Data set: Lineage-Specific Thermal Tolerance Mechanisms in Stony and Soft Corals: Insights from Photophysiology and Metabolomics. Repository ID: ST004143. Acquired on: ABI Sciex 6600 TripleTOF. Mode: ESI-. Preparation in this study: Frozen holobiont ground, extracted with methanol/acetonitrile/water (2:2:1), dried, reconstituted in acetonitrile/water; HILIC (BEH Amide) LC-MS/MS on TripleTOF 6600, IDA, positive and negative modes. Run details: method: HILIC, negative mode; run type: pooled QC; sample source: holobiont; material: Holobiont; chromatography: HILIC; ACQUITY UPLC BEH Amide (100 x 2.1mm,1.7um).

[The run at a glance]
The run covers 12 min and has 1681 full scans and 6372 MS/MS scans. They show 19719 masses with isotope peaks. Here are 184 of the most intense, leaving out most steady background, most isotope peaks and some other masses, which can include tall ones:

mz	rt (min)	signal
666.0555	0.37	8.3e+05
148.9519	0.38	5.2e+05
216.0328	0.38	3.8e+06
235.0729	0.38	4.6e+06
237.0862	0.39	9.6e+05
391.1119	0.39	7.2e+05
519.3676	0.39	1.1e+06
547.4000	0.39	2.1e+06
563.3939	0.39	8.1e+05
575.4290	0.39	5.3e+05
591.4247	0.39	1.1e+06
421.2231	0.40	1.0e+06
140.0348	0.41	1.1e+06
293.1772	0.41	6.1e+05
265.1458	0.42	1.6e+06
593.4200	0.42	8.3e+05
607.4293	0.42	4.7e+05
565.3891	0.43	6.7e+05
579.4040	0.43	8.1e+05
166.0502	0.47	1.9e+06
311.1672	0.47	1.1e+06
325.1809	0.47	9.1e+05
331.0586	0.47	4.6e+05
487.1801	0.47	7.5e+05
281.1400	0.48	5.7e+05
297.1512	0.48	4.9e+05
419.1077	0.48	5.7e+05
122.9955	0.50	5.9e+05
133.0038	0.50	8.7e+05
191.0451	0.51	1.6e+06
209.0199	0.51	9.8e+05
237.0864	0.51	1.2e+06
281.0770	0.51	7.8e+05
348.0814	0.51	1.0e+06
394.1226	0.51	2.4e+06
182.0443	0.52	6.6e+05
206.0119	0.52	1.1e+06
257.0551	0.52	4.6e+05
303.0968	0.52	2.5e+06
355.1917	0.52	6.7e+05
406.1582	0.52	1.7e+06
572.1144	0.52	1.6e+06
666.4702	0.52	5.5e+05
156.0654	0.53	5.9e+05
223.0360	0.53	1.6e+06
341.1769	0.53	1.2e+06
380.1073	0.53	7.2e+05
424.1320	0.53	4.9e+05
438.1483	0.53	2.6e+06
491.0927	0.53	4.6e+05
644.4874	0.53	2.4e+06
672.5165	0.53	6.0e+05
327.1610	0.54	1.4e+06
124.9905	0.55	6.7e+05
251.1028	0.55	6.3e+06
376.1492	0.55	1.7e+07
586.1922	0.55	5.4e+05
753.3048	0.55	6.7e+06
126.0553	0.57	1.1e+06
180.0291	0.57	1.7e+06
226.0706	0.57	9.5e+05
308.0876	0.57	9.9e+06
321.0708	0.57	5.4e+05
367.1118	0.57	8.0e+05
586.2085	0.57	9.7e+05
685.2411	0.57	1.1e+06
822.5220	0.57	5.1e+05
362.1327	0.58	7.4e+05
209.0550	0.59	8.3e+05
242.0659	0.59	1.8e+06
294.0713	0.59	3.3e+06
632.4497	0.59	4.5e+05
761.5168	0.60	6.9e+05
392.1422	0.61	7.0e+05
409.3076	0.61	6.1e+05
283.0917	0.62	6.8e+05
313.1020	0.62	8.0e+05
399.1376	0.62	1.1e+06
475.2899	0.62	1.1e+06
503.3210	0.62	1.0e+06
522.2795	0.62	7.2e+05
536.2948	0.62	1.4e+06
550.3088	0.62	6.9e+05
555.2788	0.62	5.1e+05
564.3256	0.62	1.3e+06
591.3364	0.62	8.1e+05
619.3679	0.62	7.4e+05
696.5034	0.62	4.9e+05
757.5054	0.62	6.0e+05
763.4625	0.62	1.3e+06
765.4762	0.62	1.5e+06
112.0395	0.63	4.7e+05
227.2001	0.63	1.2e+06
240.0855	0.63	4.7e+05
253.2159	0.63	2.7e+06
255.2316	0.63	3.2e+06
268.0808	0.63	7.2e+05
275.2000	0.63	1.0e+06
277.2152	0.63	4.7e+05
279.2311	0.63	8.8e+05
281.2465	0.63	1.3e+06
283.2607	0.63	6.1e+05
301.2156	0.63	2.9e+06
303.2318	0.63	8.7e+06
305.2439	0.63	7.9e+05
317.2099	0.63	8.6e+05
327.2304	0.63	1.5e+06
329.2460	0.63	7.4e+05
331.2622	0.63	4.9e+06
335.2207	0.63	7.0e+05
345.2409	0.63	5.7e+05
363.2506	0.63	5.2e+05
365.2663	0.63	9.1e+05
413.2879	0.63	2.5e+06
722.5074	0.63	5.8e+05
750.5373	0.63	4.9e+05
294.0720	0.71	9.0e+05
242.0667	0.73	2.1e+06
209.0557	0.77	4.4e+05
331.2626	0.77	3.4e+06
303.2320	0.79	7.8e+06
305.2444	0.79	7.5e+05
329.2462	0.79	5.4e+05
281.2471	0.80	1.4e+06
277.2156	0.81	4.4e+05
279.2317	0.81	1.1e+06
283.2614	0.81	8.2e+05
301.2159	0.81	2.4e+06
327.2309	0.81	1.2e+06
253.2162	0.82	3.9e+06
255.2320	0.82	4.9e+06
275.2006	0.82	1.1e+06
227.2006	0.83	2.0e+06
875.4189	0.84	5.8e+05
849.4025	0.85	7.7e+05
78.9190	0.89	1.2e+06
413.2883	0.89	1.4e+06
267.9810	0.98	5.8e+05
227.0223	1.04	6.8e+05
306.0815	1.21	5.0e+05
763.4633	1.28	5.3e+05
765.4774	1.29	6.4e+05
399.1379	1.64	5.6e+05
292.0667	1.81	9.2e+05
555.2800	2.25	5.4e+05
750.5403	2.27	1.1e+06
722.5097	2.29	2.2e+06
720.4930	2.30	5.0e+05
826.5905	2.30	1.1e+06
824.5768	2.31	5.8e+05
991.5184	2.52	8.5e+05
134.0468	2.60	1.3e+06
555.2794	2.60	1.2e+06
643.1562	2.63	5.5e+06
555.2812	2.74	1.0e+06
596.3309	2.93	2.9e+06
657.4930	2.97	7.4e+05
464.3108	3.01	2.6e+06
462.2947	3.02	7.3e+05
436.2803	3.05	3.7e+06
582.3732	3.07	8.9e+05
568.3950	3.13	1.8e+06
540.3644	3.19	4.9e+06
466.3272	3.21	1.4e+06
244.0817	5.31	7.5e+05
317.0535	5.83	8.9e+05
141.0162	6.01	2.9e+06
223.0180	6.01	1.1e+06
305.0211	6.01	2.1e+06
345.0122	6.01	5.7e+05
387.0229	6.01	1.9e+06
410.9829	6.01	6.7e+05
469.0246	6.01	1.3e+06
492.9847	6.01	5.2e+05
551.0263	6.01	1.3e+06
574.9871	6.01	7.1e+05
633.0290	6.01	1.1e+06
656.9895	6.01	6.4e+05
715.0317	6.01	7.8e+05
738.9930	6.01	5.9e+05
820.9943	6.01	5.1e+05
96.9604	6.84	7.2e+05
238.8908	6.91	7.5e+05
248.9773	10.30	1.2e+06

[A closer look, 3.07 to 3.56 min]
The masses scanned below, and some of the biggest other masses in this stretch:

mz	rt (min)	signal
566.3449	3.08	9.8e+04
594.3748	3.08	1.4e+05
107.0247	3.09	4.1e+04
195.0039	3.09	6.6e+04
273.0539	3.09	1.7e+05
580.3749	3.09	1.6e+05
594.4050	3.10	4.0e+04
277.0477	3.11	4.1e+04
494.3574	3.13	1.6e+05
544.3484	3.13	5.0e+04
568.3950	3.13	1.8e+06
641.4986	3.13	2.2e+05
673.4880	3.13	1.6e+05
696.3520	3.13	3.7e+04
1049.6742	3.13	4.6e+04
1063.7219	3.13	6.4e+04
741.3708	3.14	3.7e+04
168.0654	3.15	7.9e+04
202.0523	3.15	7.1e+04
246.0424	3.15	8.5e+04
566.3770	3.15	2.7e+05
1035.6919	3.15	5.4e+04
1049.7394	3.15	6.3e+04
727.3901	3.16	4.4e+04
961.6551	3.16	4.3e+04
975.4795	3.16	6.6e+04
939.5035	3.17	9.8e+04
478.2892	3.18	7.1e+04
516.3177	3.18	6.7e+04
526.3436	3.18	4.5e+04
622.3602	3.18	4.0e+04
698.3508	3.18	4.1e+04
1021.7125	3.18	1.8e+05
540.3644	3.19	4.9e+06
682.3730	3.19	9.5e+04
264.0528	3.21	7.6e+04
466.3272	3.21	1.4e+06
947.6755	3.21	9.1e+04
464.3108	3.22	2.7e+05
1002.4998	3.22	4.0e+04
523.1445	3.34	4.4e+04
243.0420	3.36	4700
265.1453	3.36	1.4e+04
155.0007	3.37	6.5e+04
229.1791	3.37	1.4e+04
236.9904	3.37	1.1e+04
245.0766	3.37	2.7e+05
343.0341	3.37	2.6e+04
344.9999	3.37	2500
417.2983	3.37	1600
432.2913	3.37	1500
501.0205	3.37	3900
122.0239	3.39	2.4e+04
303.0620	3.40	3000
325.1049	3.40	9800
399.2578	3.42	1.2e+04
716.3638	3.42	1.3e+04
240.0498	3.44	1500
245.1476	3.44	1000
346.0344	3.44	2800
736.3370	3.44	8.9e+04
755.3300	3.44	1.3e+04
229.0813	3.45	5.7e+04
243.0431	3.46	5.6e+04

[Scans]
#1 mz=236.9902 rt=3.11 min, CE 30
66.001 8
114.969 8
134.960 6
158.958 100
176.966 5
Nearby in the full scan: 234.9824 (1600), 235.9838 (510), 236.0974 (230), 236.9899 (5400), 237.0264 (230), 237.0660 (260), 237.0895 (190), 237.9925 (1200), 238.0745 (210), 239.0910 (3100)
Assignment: Likely inorganic or metal-containing ion. Confidence 0.80.

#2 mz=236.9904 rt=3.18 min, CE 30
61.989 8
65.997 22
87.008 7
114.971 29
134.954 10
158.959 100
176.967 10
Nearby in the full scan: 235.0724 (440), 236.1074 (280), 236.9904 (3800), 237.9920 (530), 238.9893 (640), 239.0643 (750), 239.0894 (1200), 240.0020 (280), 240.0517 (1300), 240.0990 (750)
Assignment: Likely inorganic or metal-containing ion. Confidence 0.80.

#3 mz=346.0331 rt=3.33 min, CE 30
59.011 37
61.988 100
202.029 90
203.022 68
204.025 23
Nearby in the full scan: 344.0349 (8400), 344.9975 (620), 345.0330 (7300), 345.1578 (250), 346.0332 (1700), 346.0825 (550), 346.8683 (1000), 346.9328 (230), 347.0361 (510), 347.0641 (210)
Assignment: No annotation.

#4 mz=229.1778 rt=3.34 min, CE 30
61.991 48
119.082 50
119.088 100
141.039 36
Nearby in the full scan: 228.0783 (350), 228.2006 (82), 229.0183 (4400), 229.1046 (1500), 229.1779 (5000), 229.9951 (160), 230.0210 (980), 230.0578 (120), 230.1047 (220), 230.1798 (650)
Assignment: Best ion formula, uncertain: C13H25O3-. This scan alone may not settle the call. Some main peaks are unassigned, so the spectrum may be mixed. The spectrum may be mixed.

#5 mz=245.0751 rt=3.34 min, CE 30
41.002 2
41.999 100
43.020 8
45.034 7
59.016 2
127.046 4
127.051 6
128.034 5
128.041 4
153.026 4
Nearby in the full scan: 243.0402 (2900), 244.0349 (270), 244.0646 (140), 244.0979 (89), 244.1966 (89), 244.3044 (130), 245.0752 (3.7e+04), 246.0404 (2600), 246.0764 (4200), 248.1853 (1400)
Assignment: Ion C9H13N2O6-, likely [M-H]- of C9H14N2O6; structure open. Confidence 0.94.
Possible structures for C9H14N2O6 [M-H]- (probability):
- 19% CCOC(=O)C(=O)NC(CCC(N)=O)C(=O)O (in silico)
- 81% none of these
Annotated peaks:
- 41.999 CNO-
- 43.020 C2H3O-
- 45.034 C2H5O-
- 127.051 C5H7N2O2-
- 128.034 C5H6NO3-

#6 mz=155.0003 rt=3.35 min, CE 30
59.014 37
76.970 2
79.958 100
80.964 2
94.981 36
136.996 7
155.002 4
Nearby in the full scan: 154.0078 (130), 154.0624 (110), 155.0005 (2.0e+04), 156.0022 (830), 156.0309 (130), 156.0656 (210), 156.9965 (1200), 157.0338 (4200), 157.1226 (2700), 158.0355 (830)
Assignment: The ion is C3H7O5S-. Confidence 1.00. Class: Organic sulfonic acids and derivatives.
Annotated peaks:
- 59.014 C2H3O2- loss of CH4O3S
- 94.981 CH3O3S- loss of C2H4O2
- 155.002 C3H7O5S- (precursor)

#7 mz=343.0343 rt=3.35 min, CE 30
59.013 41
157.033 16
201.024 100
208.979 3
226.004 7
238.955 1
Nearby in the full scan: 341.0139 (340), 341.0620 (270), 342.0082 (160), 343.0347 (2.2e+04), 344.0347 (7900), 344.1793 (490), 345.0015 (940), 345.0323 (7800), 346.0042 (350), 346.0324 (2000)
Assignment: By mass alone: 59.013 C2H3O2-.

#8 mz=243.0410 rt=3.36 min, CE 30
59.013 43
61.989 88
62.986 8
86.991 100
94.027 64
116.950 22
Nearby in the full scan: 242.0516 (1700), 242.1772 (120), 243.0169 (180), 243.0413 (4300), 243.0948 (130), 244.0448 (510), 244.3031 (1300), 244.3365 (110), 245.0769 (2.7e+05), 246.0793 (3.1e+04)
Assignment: The ion is C9H11N2O4S-. Confidence 0.92. Class: Carboxylic acids and derivatives. This scan alone may not settle the call.
Annotated peaks:
- 59.013 C2H3O2-
- 86.991 C3H3OS-

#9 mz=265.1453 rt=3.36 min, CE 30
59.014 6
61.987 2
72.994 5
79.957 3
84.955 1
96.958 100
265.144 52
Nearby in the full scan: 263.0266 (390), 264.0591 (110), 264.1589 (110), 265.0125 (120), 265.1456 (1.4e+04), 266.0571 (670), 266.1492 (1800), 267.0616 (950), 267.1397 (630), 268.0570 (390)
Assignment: By mass alone: 72.994 C2HO3-, 59.014 C2H3O2-.

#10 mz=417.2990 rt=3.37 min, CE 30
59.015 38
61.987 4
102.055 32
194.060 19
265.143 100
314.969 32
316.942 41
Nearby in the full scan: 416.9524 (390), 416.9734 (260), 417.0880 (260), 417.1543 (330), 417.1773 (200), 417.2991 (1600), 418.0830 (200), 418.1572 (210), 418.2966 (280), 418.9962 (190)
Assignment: By mass alone: 102.055 C4H8NO2-, 59.015 C2H3O2-. The spectrum may be mixed.

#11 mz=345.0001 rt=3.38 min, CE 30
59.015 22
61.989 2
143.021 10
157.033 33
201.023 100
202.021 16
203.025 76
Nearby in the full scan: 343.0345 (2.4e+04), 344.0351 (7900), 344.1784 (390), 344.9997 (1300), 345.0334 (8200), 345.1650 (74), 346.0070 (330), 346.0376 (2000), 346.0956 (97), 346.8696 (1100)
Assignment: By mass alone: 59.015 C2H3O2-. Candidate ion formulas, none certain: C15H9N2O4S2- 0.48. The spectrum may be mixed.

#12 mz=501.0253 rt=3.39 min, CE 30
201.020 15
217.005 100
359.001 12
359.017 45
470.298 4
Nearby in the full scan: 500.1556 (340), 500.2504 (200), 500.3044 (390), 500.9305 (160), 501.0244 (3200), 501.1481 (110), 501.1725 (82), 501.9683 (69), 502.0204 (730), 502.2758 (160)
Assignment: Candidate ion formulas, none certain: C15H18O17P- 0.15.

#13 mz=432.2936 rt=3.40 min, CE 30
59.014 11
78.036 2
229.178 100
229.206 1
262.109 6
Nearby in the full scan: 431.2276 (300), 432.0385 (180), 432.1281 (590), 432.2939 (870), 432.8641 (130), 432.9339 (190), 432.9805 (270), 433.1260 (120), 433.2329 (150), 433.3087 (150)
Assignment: Best ion formula, uncertain: C22H42NO7-. Confidence 0.52. The spectrum may be mixed.
Annotated peaks:
- 59.014 C2H3O2-
- 229.178 C13H25O3-

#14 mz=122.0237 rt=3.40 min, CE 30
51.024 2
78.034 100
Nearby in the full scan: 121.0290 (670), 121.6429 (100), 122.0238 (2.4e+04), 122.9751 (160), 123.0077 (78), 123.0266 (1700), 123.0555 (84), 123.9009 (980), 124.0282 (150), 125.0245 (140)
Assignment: [M-H]- of C6H5NO2; best candidate, uncertain: nicotinic acid, O=C(O)c1cccnc1. Confidence 0.52.
Possible structures for C6H5NO2 [M-H]- (probability):
- 52% nicotinic acid, O=C(O)c1cccnc1
- 16% Isonicotinic acid, O=C(O)c1ccncc1
- 5% 5-cyanopent-2-ynoic acid, N#CCCC#CC(=O)O
- 27% none of these
Annotated peaks:
- 78.034 C5H4N- loss of CO2

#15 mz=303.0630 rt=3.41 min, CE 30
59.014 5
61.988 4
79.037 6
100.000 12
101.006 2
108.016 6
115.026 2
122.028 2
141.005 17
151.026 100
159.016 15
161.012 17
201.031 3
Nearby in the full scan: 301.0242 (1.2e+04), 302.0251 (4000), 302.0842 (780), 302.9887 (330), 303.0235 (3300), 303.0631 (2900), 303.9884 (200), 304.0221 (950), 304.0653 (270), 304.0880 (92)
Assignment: Best ion formula, uncertain: C11H15N2O6S-. Another ion of the same compound would help confirm this. Confidence 0.64. The spectrum may be mixed.
Annotated peaks:
- 59.014 C2H3O2-
- 151.026 C4H7O6-

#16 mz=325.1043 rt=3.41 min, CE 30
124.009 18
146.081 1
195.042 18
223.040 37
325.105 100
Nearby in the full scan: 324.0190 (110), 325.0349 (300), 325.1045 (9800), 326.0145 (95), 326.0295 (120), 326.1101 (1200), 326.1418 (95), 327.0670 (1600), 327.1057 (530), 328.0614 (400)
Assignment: Likely CC(C)(CO)C(O)C(=O)NCCC(=O)NCCS(=O)(=O)O (C11H22N2O7S, [M-H]-). Confidence 0.79. Class: Carboxylic acids and derivatives.
Possible structures for C11H22N2O7S [M-H]- (probability):
- 79% CC(C)(CO)C(O)C(=O)NCCC(=O)NCCS(=O)(=O)O
- 21% none of these
Annotated peaks:
- 223.040 C6H11N2O5S- (piece *C(=O)NCCC(=O)NCCS(=O)(=O)O)
- 325.105 C11H21N2O7S- (precursor)

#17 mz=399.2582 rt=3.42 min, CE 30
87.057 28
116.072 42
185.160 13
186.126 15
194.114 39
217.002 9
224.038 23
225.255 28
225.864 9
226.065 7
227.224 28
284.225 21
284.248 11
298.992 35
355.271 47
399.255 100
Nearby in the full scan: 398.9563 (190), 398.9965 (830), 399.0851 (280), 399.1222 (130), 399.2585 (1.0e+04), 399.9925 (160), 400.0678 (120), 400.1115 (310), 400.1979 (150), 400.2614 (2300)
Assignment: Precursor loses CO2 to 355.271. By mass alone: 116.072 C5H10NO2-, 87.057 C3H7N2O-.

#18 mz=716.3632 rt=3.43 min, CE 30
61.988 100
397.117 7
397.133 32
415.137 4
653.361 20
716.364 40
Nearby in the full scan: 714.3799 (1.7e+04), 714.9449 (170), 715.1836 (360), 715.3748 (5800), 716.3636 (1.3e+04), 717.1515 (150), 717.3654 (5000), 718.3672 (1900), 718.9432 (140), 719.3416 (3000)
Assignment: Candidate ion formulas, none certain: C38H54NO12- 0.26.

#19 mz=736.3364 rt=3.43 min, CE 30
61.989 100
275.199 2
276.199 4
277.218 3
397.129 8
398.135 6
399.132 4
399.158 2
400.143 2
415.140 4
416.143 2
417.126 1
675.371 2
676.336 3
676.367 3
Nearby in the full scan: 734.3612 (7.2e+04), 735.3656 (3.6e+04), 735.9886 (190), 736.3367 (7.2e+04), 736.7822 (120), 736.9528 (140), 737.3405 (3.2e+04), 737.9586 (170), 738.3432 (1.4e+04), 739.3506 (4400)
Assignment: Candidate ion formulas, none certain: C44H51NO7P- 0.11.

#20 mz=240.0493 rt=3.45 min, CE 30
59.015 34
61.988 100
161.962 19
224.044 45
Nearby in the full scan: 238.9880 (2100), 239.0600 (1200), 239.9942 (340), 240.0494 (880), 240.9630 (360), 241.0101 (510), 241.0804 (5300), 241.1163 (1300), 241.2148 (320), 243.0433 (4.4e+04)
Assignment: Best ion formula, uncertain: C10H10NO6-. Confidence 0.62.
Annotated peaks:
- 59.015 C2H3O2-

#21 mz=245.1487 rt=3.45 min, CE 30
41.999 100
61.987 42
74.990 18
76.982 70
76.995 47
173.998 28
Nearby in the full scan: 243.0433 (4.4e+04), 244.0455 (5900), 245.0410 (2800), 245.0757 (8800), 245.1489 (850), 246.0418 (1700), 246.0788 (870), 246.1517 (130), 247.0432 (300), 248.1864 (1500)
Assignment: Best ion formula, uncertain: C11H21N2O4-. This scan alone may not settle the call. Some main peaks are unassigned, so the spectrum may be mixed. The spectrum may be mixed.

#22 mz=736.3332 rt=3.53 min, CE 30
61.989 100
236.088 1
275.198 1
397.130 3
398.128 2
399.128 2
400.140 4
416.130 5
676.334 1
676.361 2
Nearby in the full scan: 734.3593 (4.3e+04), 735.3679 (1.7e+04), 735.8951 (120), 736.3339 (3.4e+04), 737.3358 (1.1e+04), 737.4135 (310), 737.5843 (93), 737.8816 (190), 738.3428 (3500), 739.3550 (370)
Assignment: Candidate ion formulas, none certain: C40H50NO12- 0.53; C33H54NO17- 0.44.

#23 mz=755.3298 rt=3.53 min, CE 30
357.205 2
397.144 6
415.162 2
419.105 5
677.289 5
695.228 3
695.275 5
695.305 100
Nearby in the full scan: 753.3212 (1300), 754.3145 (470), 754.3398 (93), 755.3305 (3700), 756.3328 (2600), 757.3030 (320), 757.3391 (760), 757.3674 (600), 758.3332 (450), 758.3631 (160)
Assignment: Precursor loses C2H4O2 to 695.305. Candidate ion formulas, none certain: C33H55O19- 0.62. Under C33H55O19-: assigned ions: 695.305 C31H51O17-, 695.275 C30H47O18-, 677.289 C27H49O19-, 419.105 C13H23O15-, 397.144 C26H21O4-.

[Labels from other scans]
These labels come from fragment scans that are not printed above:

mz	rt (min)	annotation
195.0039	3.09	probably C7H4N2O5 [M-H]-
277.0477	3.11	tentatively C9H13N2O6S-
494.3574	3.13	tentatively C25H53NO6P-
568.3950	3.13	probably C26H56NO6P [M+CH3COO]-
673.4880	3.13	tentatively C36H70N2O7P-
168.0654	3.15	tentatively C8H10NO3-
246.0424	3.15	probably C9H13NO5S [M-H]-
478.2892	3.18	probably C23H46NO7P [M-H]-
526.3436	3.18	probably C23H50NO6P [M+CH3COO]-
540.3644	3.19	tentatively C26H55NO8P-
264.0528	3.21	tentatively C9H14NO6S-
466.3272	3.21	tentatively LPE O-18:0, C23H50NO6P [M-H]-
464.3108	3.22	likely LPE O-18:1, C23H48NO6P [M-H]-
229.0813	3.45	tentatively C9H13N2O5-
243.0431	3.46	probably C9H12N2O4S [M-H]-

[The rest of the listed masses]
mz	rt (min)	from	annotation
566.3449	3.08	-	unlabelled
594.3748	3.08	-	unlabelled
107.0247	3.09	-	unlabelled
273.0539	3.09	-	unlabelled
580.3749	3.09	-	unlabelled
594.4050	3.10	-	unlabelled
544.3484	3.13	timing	probably [M+Cl]- of the molecule that gives 568.3950 (C26H56NO6P)
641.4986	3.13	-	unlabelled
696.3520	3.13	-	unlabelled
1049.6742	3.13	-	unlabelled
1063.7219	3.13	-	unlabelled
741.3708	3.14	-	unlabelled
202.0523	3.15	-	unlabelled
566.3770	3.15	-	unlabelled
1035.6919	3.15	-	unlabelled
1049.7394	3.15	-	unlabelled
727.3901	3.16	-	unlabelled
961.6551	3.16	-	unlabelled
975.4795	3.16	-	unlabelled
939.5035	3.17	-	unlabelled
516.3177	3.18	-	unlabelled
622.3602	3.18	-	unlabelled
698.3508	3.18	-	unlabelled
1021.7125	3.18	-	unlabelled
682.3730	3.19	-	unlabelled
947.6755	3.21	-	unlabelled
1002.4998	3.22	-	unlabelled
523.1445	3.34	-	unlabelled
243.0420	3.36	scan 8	probably C9H11N2O4S-
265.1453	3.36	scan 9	unlabelled
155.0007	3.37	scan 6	C3H7O5S-
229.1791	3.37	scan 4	tentatively C13H25O3- (the spectrum may be mixed)
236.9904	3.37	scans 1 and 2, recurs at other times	probably an inorganic or metal-containing ion (perhaps background, or a peak's tail)
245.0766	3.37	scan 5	probably C9H14N2O6 [M-H]-
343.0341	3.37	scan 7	unlabelled
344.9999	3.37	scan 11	unlabelled
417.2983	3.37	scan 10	unlabelled
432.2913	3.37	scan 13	tentatively C22H42NO7- (the spectrum may be mixed)
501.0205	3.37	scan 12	unlabelled
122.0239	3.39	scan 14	tentatively nicotinic acid, C6H5NO2 [M-H]-
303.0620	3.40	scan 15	tentatively C11H15N2O6S- (the spectrum may be mixed)
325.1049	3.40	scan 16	likely CC(C)(CO)C(O)C(=O)NCCC(=O)NCCS(=O)(=O)O, C11H22N2O7S [M-H]-
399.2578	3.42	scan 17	unlabelled
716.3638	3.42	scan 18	unlabelled
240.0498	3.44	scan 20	tentatively C10H10NO6-
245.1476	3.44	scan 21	tentatively C11H21N2O4- (the spectrum may be mixed)
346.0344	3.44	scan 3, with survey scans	probably an isotope peak of 344.0355
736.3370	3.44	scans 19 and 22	unlabelled
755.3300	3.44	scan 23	unlabelled

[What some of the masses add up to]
- At 3.13 min, 2 masses probably come from one molecule, C26H56NO6P: 568.3950 [M+CH3COO]- and 544.3484 [M+Cl]-.